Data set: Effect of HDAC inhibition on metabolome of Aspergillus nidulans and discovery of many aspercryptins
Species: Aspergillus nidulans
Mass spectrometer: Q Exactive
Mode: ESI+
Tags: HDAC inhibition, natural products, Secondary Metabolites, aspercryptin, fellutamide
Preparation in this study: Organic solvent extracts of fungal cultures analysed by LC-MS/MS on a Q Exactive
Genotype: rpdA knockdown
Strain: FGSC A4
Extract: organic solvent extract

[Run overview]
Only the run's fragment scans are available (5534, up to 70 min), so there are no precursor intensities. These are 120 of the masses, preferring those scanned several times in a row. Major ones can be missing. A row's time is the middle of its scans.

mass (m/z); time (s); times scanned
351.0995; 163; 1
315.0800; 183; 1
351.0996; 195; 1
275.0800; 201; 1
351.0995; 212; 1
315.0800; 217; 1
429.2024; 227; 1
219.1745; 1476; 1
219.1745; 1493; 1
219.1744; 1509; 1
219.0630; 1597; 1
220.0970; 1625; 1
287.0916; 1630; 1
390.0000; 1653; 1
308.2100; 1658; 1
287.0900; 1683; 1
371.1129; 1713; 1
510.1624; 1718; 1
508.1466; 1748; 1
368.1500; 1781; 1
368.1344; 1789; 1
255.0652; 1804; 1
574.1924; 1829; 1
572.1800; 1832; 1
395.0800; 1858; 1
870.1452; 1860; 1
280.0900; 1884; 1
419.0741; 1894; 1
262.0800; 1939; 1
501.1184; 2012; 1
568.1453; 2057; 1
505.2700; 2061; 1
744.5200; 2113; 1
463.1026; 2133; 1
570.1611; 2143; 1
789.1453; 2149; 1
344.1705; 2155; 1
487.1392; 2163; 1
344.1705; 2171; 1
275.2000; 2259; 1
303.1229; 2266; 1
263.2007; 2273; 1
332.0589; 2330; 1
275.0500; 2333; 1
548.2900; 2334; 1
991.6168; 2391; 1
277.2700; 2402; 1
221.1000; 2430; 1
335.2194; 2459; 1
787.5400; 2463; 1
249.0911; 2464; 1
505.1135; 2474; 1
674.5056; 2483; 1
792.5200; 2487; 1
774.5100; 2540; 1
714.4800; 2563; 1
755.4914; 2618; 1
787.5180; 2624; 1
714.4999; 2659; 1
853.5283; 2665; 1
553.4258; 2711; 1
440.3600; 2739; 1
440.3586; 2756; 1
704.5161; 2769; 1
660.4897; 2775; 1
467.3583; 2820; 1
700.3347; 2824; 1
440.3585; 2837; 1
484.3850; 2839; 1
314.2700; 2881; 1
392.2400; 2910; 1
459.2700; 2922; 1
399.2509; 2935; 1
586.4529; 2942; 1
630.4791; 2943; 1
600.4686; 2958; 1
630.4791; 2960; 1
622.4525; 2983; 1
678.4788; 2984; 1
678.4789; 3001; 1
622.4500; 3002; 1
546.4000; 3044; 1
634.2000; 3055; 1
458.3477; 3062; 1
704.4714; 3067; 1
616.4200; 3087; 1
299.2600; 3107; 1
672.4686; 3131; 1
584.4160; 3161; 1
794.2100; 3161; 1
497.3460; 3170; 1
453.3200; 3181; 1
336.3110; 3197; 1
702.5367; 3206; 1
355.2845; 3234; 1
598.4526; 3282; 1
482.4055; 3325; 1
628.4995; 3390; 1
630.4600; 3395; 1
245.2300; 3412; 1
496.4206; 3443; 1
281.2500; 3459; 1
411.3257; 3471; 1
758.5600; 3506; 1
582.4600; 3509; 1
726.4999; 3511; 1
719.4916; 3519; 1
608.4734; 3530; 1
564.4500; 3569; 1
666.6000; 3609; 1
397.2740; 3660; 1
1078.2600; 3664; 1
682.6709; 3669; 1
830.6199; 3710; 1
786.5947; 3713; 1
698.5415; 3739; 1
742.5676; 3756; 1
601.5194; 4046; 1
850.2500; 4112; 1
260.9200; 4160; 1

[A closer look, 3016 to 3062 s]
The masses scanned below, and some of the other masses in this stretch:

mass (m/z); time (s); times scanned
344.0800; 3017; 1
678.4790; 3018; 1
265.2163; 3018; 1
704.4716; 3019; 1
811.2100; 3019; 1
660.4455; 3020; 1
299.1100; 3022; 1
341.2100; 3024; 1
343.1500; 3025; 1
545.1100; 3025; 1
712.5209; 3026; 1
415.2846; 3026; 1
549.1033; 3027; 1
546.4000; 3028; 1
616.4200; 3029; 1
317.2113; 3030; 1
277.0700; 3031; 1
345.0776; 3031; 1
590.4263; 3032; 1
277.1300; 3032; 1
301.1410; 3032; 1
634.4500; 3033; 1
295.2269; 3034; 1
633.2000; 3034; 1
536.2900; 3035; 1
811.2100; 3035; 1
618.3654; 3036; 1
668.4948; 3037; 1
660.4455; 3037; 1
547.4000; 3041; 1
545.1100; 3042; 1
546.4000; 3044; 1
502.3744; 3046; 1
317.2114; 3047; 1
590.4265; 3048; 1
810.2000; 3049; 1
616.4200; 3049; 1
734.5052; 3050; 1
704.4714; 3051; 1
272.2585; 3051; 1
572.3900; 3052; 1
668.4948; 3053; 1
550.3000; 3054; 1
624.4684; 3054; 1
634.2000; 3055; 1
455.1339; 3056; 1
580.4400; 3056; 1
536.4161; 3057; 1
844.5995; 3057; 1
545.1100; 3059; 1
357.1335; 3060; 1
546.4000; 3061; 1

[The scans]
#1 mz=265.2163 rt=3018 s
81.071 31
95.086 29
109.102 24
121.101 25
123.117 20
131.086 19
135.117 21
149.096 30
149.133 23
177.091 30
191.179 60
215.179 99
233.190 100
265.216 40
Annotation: Composition C17H29O2+; not identified further.
Peaks: 81.071: C6H9+ | 95.086: C7H11+ | 109.102: C8H13+ | 121.101: C9H13+ | 123.117: C9H15+ | 131.086: C10H11+ | 135.117: C10H15+ | 149.096: C10H13O+ | 149.133: C11H17+ | 191.179: C14H23+ loss of C3H6O2 | 215.179: C16H23+ | 233.190: C16H25O+ loss of CH4O | 265.216: C17H29O2+ precursor

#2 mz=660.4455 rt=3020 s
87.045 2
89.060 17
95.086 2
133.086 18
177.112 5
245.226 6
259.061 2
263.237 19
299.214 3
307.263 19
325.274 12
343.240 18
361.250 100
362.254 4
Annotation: Tentative formulas, best first: C31H67NO11P+ 0.14. Fragments with one fitting formula: 89.060 C4H9O2+.

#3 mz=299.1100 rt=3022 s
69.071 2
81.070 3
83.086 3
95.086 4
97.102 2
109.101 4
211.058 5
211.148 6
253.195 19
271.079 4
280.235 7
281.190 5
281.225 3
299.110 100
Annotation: Best ion formula, uncertain: C12H20NaO7+. This spectrum alone may not be enough to confirm it.

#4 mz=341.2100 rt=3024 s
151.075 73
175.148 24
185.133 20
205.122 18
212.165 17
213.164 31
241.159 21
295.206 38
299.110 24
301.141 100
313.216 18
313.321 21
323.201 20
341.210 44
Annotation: Composition C22H29O3+; not identified further.
Peaks: 151.075: C9H11O2+ | 175.148: C13H19+ | 185.133: C14H17+ | 205.122: C13H17O2+ | 213.164: C16H21+ | 241.159: C17H21O+ | 295.206: C21H27O+ loss of CH2O2 | 313.216: C21H29O2+ loss of CO | 323.201: C22H27O2+ loss of H2O | 341.210: C22H29O3+ precursor

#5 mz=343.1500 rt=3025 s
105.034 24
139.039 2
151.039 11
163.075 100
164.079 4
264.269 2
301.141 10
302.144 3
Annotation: Tentative formulas, best first: C15H23N2O7+ 0.77. Top candidate: [M+H]+ of C15H22N2O7. Under C15H23N2O7+: assigned ions: 301.141 C13H21N2O6+, 163.075 C10H11O2+, 151.039 C8H7O3+, 105.034 C7H5O+. Neutral losses: C2H2O to 301.141.

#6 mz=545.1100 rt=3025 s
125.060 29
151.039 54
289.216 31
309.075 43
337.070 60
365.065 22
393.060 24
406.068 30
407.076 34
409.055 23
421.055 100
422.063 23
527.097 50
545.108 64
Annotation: Tentative formulas, best first: C29H21O11+ 0.78. Under C29H21O11+: fragment formulas: 527.097 C29H19O10+, 421.055 C22H13O9+, 409.055 C21H13O9+, 407.076 C22H15O8+, 393.060 C21H13O8+, 365.065 C20H13O7+, 337.070 C19H13O6+, 309.075 C18H13O5+, 151.039 C8H7O3+, 125.060 C7H9O2+.

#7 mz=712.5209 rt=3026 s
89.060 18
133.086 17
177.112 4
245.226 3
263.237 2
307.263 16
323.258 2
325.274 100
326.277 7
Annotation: Likely formula C36H70O12 ([M+NH4]+, ion C36H74NO12+).
Peaks: 89.060: C4H9O2+ | 133.086: C6H13O3+ | 177.112: C8H17O4+ | 307.263: C20H35O2+ | 325.274: C20H37O3+

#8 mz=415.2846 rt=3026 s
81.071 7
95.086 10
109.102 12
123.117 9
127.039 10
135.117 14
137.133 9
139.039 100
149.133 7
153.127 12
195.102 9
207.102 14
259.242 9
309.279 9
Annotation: Composition C26H39O4+; not identified further.
Peaks: 81.071: C6H9+ | 95.086: C7H11+ | 109.102: C8H13+ | 123.117: C9H15+ | 127.039: C6H7O3+ | 135.117: C10H15+ | 137.133: C10H17+ | 139.039: C7H7O3+ | 149.133: C11H17+ | 153.127: C10H17O+ | 195.102: C11H15O3+ | 207.102: C12H15O3+ | 259.242: C19H31+

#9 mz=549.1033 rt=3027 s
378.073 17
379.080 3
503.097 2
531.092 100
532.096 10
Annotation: Likely formula C28H20O12 ([M+H]+, ion C28H21O12+).
Peaks: 378.073: C21H14O7+• | 531.092: C28H19O11+ loss of H2O

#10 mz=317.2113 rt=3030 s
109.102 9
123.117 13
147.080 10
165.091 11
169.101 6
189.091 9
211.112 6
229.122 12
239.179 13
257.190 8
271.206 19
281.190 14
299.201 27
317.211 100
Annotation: Composition C20H29O3+; not identified further.
Peaks: 109.102: C8H13+ | 123.117: C9H15+ | 147.080: C10H11O+ | 165.091: C10H13O2+ | 169.101: C13H13+ | 189.091: C12H13O2+ | 229.122: C15H17O2+ loss of C5H12O | 239.179: C18H23+ loss of C2H6O3 | 257.190: C18H25O+ loss of C2H4O2 | 271.206: C19H27O+ loss of CH2O2 | 281.190: C20H25O+ loss of 2 H2O | 299.201: C20H27O2+ loss of H2O | 317.211: C20H29O3+ precursor

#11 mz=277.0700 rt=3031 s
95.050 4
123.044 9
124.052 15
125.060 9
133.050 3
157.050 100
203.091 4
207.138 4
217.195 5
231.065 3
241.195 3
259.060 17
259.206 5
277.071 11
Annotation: Tentative formulas, best first: C14H13O6+ 0.86. Top candidate: [M+H]+ of C14H12O6. Under C14H13O6+: assigned ions: 259.060 C14H11O5+, 157.050 C7H9O4+, 125.060 C7H9O2+, 123.044 C7H7O2+, 95.050 C6H7O+. Neutral losses: H2O to 259.060.

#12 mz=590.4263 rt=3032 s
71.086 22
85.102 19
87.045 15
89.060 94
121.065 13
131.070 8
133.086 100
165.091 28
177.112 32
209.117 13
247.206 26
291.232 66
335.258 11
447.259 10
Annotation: Tentatively CCCCCCCCCc1ccc(OCCOCCOCCOCCOCCOCCOCCOCCO)cc1 or a related isomer (C31H56O9, [M+NH4]+). Likely class: Phenol ethers.
Chance of each structure for C31H56O9 [M+NH4]+: CCCCCCCCCc1ccc(OCCOCCOCCOCCOCCOCCOCCOCCO)cc1 (0.30) | CCCCCCC(C)(C)c1ccc(OCCOCCOCCOCCOCCOCCOCCOCCO)cc1 (0.20) | not listed (0.50)
Peaks: 71.086: C5H11+ | 85.102: C6H13+ | 87.045: C4H7O2+ | 121.065: C8H9O+ | 131.070: C6H11O3+ | 165.091: C10H13O2+ | 209.117: C12H17O3+ | 247.206: C17H27O+ | 291.232: C19H31O2+ | 447.259: C22H39O9+

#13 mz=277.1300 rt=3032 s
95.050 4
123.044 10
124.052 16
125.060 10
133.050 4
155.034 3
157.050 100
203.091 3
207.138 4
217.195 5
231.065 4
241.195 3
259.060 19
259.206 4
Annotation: Tentatively Triethyl citrate, CCOC(=O)CC(O)(CC(=O)OCC)C(=O)OCC or a related isomer (C12H20O7, [M+H]+).
Chance of each structure for C12H20O7 [M+H]+: Triethyl citrate, CCOC(=O)CC(O)(CC(=O)OCC)C(=O)OCC (0.12) | not listed (0.88)
Peaks: 95.050: C6H7O+ | 123.044: C7H7O2+ | 124.052: C7H8O2+• | 125.060: C7H9O2+ | 157.050: C7H9O4+

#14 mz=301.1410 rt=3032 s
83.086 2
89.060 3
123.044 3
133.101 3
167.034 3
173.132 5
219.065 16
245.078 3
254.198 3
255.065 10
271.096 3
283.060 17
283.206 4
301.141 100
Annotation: Composition C16H22NaO4+; not identified further. Another ion of the same compound would help confirm this.

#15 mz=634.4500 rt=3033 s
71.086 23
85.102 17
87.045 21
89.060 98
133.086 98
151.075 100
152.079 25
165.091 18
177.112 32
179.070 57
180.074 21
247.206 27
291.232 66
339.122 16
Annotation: [M+NH4]+ of C33H60O10; best candidate, uncertain: Nonoxynol-9, CCCCCCCCCc1ccc(OCCOCCOCCOCCOCCOCCOCCOCCOCCO)cc1. Likely class: Phenol ethers.
Chance of each structure for C33H60O10 [M+NH4]+: Nonoxynol-9, CCCCCCCCCc1ccc(OCCOCCOCCOCCOCCOCCOCCOCCOCCO)cc1 (0.61) | not listed (0.39)
Peaks: 71.086: C5H11+ | 85.102: C6H13+ | 87.045: C4H7O2+ | 89.060: C4H9O2+ | 133.086: C6H13O3+ | 151.075: C9H11O2+ | 165.091: C10H13O2+ | 177.112: C8H17O4+ | 179.070: C10H11O3+ | 247.206: C17H27O+ | 291.232: C19H31O2+

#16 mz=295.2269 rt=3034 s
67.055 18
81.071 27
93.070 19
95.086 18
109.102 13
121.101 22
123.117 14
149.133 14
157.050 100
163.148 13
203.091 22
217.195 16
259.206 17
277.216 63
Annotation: Composition C18H31O3+; not identified further.
Peaks: 67.055: C5H7+ | 81.071: C6H9+ | 93.070: C7H9+ | 95.086: C7H11+ | 109.102: C8H13+ | 121.101: C9H13+ | 123.117: C9H15+ | 149.133: C11H17+ | 163.148: C12H19+ | 217.195: C16H25+ loss of C2H6O3 | 259.206: C18H27O+ loss of 2 H2O | 277.216: C18H29O2+ loss of H2O

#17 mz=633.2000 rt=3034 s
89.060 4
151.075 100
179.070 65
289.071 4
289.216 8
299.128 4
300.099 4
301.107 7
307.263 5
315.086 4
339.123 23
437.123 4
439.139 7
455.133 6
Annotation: Best ion formula, uncertain: C34H33O12+.
Peaks: 89.060: C4H9O2+ | 151.075: C9H11O2+ | 179.070: C10H11O3+ | 301.107: C17H17O5+ | 339.123: C20H19O5+ | 437.123: C24H21O8+ | 439.139: C24H23O8+ | 455.133: C24H23O9+

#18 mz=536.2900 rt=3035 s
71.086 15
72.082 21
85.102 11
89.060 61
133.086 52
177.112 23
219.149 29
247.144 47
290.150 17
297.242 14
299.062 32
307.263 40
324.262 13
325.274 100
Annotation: Likely formula C29H37N5O5 ([M+H]+, ion C29H38N5O5+).
Peaks: 71.086: C5H11+ | 72.082: C4H10N+ | 85.102: C6H13+ | 219.149: C13H19N2O+ | 247.144: C14H19N2O2+ | 290.150: C15H20N3O3+

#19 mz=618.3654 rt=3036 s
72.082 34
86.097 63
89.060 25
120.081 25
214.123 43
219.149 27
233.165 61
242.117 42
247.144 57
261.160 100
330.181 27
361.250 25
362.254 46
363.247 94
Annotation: Likely formula C35H47N5O5 ([M+H]+, ion C35H48N5O5+). This scan alone may not settle the call.
Peaks: 72.082: C4H10N+ | 86.097: C5H12N+ | 120.081: C8H10N+ | 214.123: C14H16NO+ | 219.149: C13H19N2O+ | 233.165: C14H21N2O+ | 242.117: C15H16NO2+ | 247.144: C14H19N2O2+ | 261.160: C15H21N2O2+ | 330.181: C18H24N3O3+ | 361.250: C21H33N2O3+

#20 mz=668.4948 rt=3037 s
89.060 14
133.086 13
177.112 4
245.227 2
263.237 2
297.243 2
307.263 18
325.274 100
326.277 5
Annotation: Likely formula C34H66O11 ([M+NH4]+, ion C34H70NO11+).
Peaks: 89.060: C4H9O2+ | 133.086: C6H13O3+ | 307.263: C20H35O2+ | 325.274: C20H37O3+

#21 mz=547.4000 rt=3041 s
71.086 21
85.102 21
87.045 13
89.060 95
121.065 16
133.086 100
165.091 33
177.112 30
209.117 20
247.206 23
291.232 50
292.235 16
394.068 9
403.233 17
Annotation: Best ion formula, uncertain: C33H55O6+.
Peaks: 71.086: C5H11+ | 85.102: C6H13+ | 87.045: C4H7O2+ | 121.065: C8H9O+ | 165.091: C10H13O2+ | 209.117: C12H17O3+ | 247.206: C17H27O+ | 291.232: C19H31O2+

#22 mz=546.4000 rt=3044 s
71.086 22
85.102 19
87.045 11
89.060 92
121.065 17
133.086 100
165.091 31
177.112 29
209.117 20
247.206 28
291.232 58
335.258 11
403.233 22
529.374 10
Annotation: Tentatively CCCCCCCCCc1ccc(OCCOCCOCCOCCOCCOCCOCCO)cc1 or a related isomer (C29H52O8, [M+NH4]+). Likely class: Benzene and substituted derivatives.
Chance of each structure for C29H52O8 [M+NH4]+: CCCCCCCCCc1ccc(OCCOCCOCCOCCOCCOCCOCCO)cc1 (0.22) | CCCCCCC(C)(C)c1ccc(OCCOCCOCCOCCOCCOCCOCCO)cc1 (0.18) | not listed (0.60)
Peaks: 71.086: C5H11+ | 85.102: C6H13+ | 87.045: C4H7O2+ | 121.065: C8H9O+ | 165.091: C10H13O2+ | 209.117: C12H17O3+ | 247.206: C17H27O+ | 291.232: C19H31O2+ | 403.233: C20H35O8+ | 529.374: C29H53O8+ loss of NH3

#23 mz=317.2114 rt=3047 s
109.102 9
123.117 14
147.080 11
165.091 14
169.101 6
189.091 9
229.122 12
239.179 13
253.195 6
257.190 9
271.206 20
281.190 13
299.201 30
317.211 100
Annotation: Composition C20H29O3+; not identified further.
Peaks: 109.102: C8H13+ | 123.117: C9H15+ | 147.080: C10H11O+ | 165.091: C10H13O2+ | 169.101: C13H13+ | 189.091: C12H13O2+ | 229.122: C15H17O2+ loss of C5H12O | 239.179: C18H23+ loss of C2H6O3 | 253.195: C19H25+ loss of CH2O2 + H2O | 257.190: C18H25O+ loss of C2H4O2 | 271.206: C19H27O+ loss of CH2O2 | 281.190: C20H25O+ loss of 2 H2O | 299.201: C20H27O2+ loss of H2O | 317.211: C20H29O3+ precursor

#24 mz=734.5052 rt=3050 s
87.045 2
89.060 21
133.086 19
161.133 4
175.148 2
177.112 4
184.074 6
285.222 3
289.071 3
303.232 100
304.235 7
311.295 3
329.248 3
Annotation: Best ion formula, uncertain: C36H73NNaO12+. Another ion of the same compound would help confirm this.
Peaks: 89.060: C4H9O2+ | 133.086: C6H13O3+ | 177.112: C8H17O4+

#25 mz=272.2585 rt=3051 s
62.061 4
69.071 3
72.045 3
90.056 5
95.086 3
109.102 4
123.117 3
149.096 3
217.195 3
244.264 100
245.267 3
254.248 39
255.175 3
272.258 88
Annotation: Likely formula C16H33NO2 ([M+H]+, ion C16H34NO2+).
Peaks: 62.061: C2H8NO+ | 90.056: C3H8NO2+ | 109.102: C8H13+ | 244.264: C15H34NO+ loss of CO | 254.248: C16H32NO+ loss of H2O | 272.258: C16H34NO2+ precursor

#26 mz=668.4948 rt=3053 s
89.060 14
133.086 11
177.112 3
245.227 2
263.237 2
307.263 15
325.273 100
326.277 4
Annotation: Likely formula C34H66O11 ([M+NH4]+, ion C34H70NO11+).
Peaks: 89.060: C4H9O2+ | 133.086: C6H13O3+ | 307.263: C20H35O2+ | 325.273: C20H37O3+

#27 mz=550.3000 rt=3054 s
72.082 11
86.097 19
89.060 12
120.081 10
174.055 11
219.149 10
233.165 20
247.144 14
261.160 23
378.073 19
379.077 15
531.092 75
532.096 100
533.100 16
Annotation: Fragments with one fitting formula: 120.081 C8H10N+, 89.060 C4H9O2+, 86.097 C5H12N+, 72.082 C4H10N+.

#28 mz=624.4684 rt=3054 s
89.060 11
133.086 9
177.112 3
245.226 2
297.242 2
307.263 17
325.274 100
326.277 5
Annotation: Likely formula C32H62O10 ([M+NH4]+, ion C32H66NO10+).
Peaks: 89.060: C4H9O2+ | 133.086: C6H13O3+ | 307.263: C20H35O2+ | 325.274: C20H37O3+

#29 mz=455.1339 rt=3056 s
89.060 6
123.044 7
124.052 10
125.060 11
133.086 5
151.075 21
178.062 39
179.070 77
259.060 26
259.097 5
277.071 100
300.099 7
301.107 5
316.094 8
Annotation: Composition C24H23O9+; not identified further.
Peaks: 89.060: C4H9O2+ | 123.044: C7H7O2+ | 124.052: C7H8O2+• | 125.060: C7H9O2+ | 133.086: C6H13O3+ | 151.075: C9H11O2+ | 178.062: C10H10O3+• | 179.070: C10H11O3+ | 259.060: C14H11O5+ | 259.097: C15H15O4+ | 277.071: C14H13O6+ | 301.107: C17H17O5+

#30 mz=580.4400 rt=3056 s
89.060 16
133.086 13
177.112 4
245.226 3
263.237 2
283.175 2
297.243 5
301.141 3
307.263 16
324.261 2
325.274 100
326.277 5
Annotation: Likely formula C30H58O9 ([M+NH4]+, ion C30H62NO9+). Some main peaks are unassigned, so the spectrum may be mixed.

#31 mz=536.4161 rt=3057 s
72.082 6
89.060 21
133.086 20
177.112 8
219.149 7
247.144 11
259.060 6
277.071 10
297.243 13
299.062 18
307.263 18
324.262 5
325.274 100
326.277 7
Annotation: Likely formula C28H54O8 ([M+NH4]+, ion C28H58NO8+). Some main peaks are unassigned, so the spectrum may be mixed.

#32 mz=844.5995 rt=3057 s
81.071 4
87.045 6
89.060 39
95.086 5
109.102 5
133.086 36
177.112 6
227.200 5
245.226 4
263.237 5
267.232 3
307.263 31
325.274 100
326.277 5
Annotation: Fragments with one fitting formula: 95.086 C7H11+, 89.060 C4H9O2+, 87.045 C4H7O2+.

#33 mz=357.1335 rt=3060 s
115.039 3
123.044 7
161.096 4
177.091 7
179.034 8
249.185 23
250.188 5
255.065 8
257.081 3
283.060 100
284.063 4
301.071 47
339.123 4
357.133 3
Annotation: Likely formula C20H20O6 ([M+H]+, ion C20H21O6+).
Peaks: 123.044: C7H7O2+ | 161.096: C11H13O+ | 177.091: C11H13O2+ | 179.034: C9H7O4+ | 255.065: C15H11O4+ | 283.060: C16H11O5+ loss of C4H10O | 301.071: C16H13O6+ loss of C4H8 | 339.123: C20H19O5+ loss of H2O | 357.133: C20H21O6+ precursor

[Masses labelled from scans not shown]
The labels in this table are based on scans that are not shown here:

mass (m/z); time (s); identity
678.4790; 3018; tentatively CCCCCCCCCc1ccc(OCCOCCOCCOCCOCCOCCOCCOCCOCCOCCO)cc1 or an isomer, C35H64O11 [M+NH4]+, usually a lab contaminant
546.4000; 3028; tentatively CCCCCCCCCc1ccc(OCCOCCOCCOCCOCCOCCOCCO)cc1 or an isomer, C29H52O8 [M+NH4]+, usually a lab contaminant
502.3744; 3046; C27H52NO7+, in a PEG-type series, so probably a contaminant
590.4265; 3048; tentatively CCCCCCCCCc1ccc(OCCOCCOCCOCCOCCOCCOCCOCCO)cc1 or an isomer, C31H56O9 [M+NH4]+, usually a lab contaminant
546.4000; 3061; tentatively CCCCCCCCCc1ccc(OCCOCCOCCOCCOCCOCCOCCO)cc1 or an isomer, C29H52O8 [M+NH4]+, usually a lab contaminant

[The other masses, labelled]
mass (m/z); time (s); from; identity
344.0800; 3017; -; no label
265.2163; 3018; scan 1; C17H29O2+
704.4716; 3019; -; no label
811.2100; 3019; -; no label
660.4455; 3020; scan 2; no label
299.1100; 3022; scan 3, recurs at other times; tentatively C12H20NaO7+ (perhaps background, or a peak's tail)
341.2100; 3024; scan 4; C22H29O3+
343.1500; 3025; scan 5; no label
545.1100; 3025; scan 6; no label
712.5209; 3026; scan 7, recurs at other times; probably C36H70O12 [M+NH4]+ (perhaps background, or a peak's tail)
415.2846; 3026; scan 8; C26H39O4+
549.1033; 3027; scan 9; probably C28H20O12 [M+H]+
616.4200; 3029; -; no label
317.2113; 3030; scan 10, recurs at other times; C20H29O3+ (perhaps background, or a peak's tail)
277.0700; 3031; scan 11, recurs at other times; no label (perhaps background, or a peak's tail)
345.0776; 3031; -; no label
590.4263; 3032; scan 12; tentatively CCCCCCCCCc1ccc(OCCOCCOCCOCCOCCOCCOCCOCCO)cc1 or an isomer, C31H56O9 [M+NH4]+, usually a lab contaminant
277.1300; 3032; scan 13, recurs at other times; tentatively Triethyl citrate or an isomer, C12H20O7 [M+H]+, usually a lab contaminant (perhaps background, or a peak's tail)
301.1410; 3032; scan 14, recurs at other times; probably C16H22NaO4+ (perhaps background, or a peak's tail)
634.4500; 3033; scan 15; tentatively Nonoxynol-9, C33H60O10 [M+NH4]+, usually a lab contaminant
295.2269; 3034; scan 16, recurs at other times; C18H31O3+ (perhaps background, or a peak's tail)
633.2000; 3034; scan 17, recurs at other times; tentatively C34H33O12+ (perhaps background, or a peak's tail)
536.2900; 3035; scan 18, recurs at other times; probably C29H37N5O5 [M+H]+ (perhaps background, or a peak's tail)
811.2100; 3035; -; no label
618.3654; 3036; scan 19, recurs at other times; probably C35H47N5O5 [M+H]+ (perhaps background, or a peak's tail)
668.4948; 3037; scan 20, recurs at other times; probably C34H66O11 [M+NH4]+ (perhaps background, or a peak's tail)
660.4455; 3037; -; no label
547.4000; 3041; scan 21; tentatively C33H55O6+
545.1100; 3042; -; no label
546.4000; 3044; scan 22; tentatively CCCCCCCCCc1ccc(OCCOCCOCCOCCOCCOCCOCCO)cc1 or an isomer, C29H52O8 [M+NH4]+, usually a lab contaminant
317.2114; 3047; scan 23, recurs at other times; C20H29O3+ (perhaps background, or a peak's tail)
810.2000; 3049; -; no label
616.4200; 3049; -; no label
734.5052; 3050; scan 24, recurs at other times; tentatively C36H73NNaO12+ (perhaps background, or a peak's tail)
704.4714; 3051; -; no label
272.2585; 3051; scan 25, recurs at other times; probably C16H33NO2 [M+H]+ (perhaps background, or a peak's tail)
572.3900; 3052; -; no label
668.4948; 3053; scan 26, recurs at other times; probably C34H66O11 [M+NH4]+ (perhaps background, or a peak's tail)
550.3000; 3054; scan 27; no label
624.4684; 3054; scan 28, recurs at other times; probably C32H62O10 [M+NH4]+ (perhaps background, or a peak's tail)
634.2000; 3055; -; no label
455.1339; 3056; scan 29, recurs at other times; C24H23O9+ (perhaps background, or a peak's tail)
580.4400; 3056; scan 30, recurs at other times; probably C30H58O9 [M+NH4]+ (the spectrum may be mixed) (perhaps background, or a peak's tail)
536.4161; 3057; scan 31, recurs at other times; probably C28H54O8 [M+NH4]+ (the spectrum may be mixed) (perhaps background, or a peak's tail)
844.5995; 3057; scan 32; no label
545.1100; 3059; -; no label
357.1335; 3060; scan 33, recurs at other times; probably C20H20O6 [M+H]+ (perhaps background, or a peak's tail)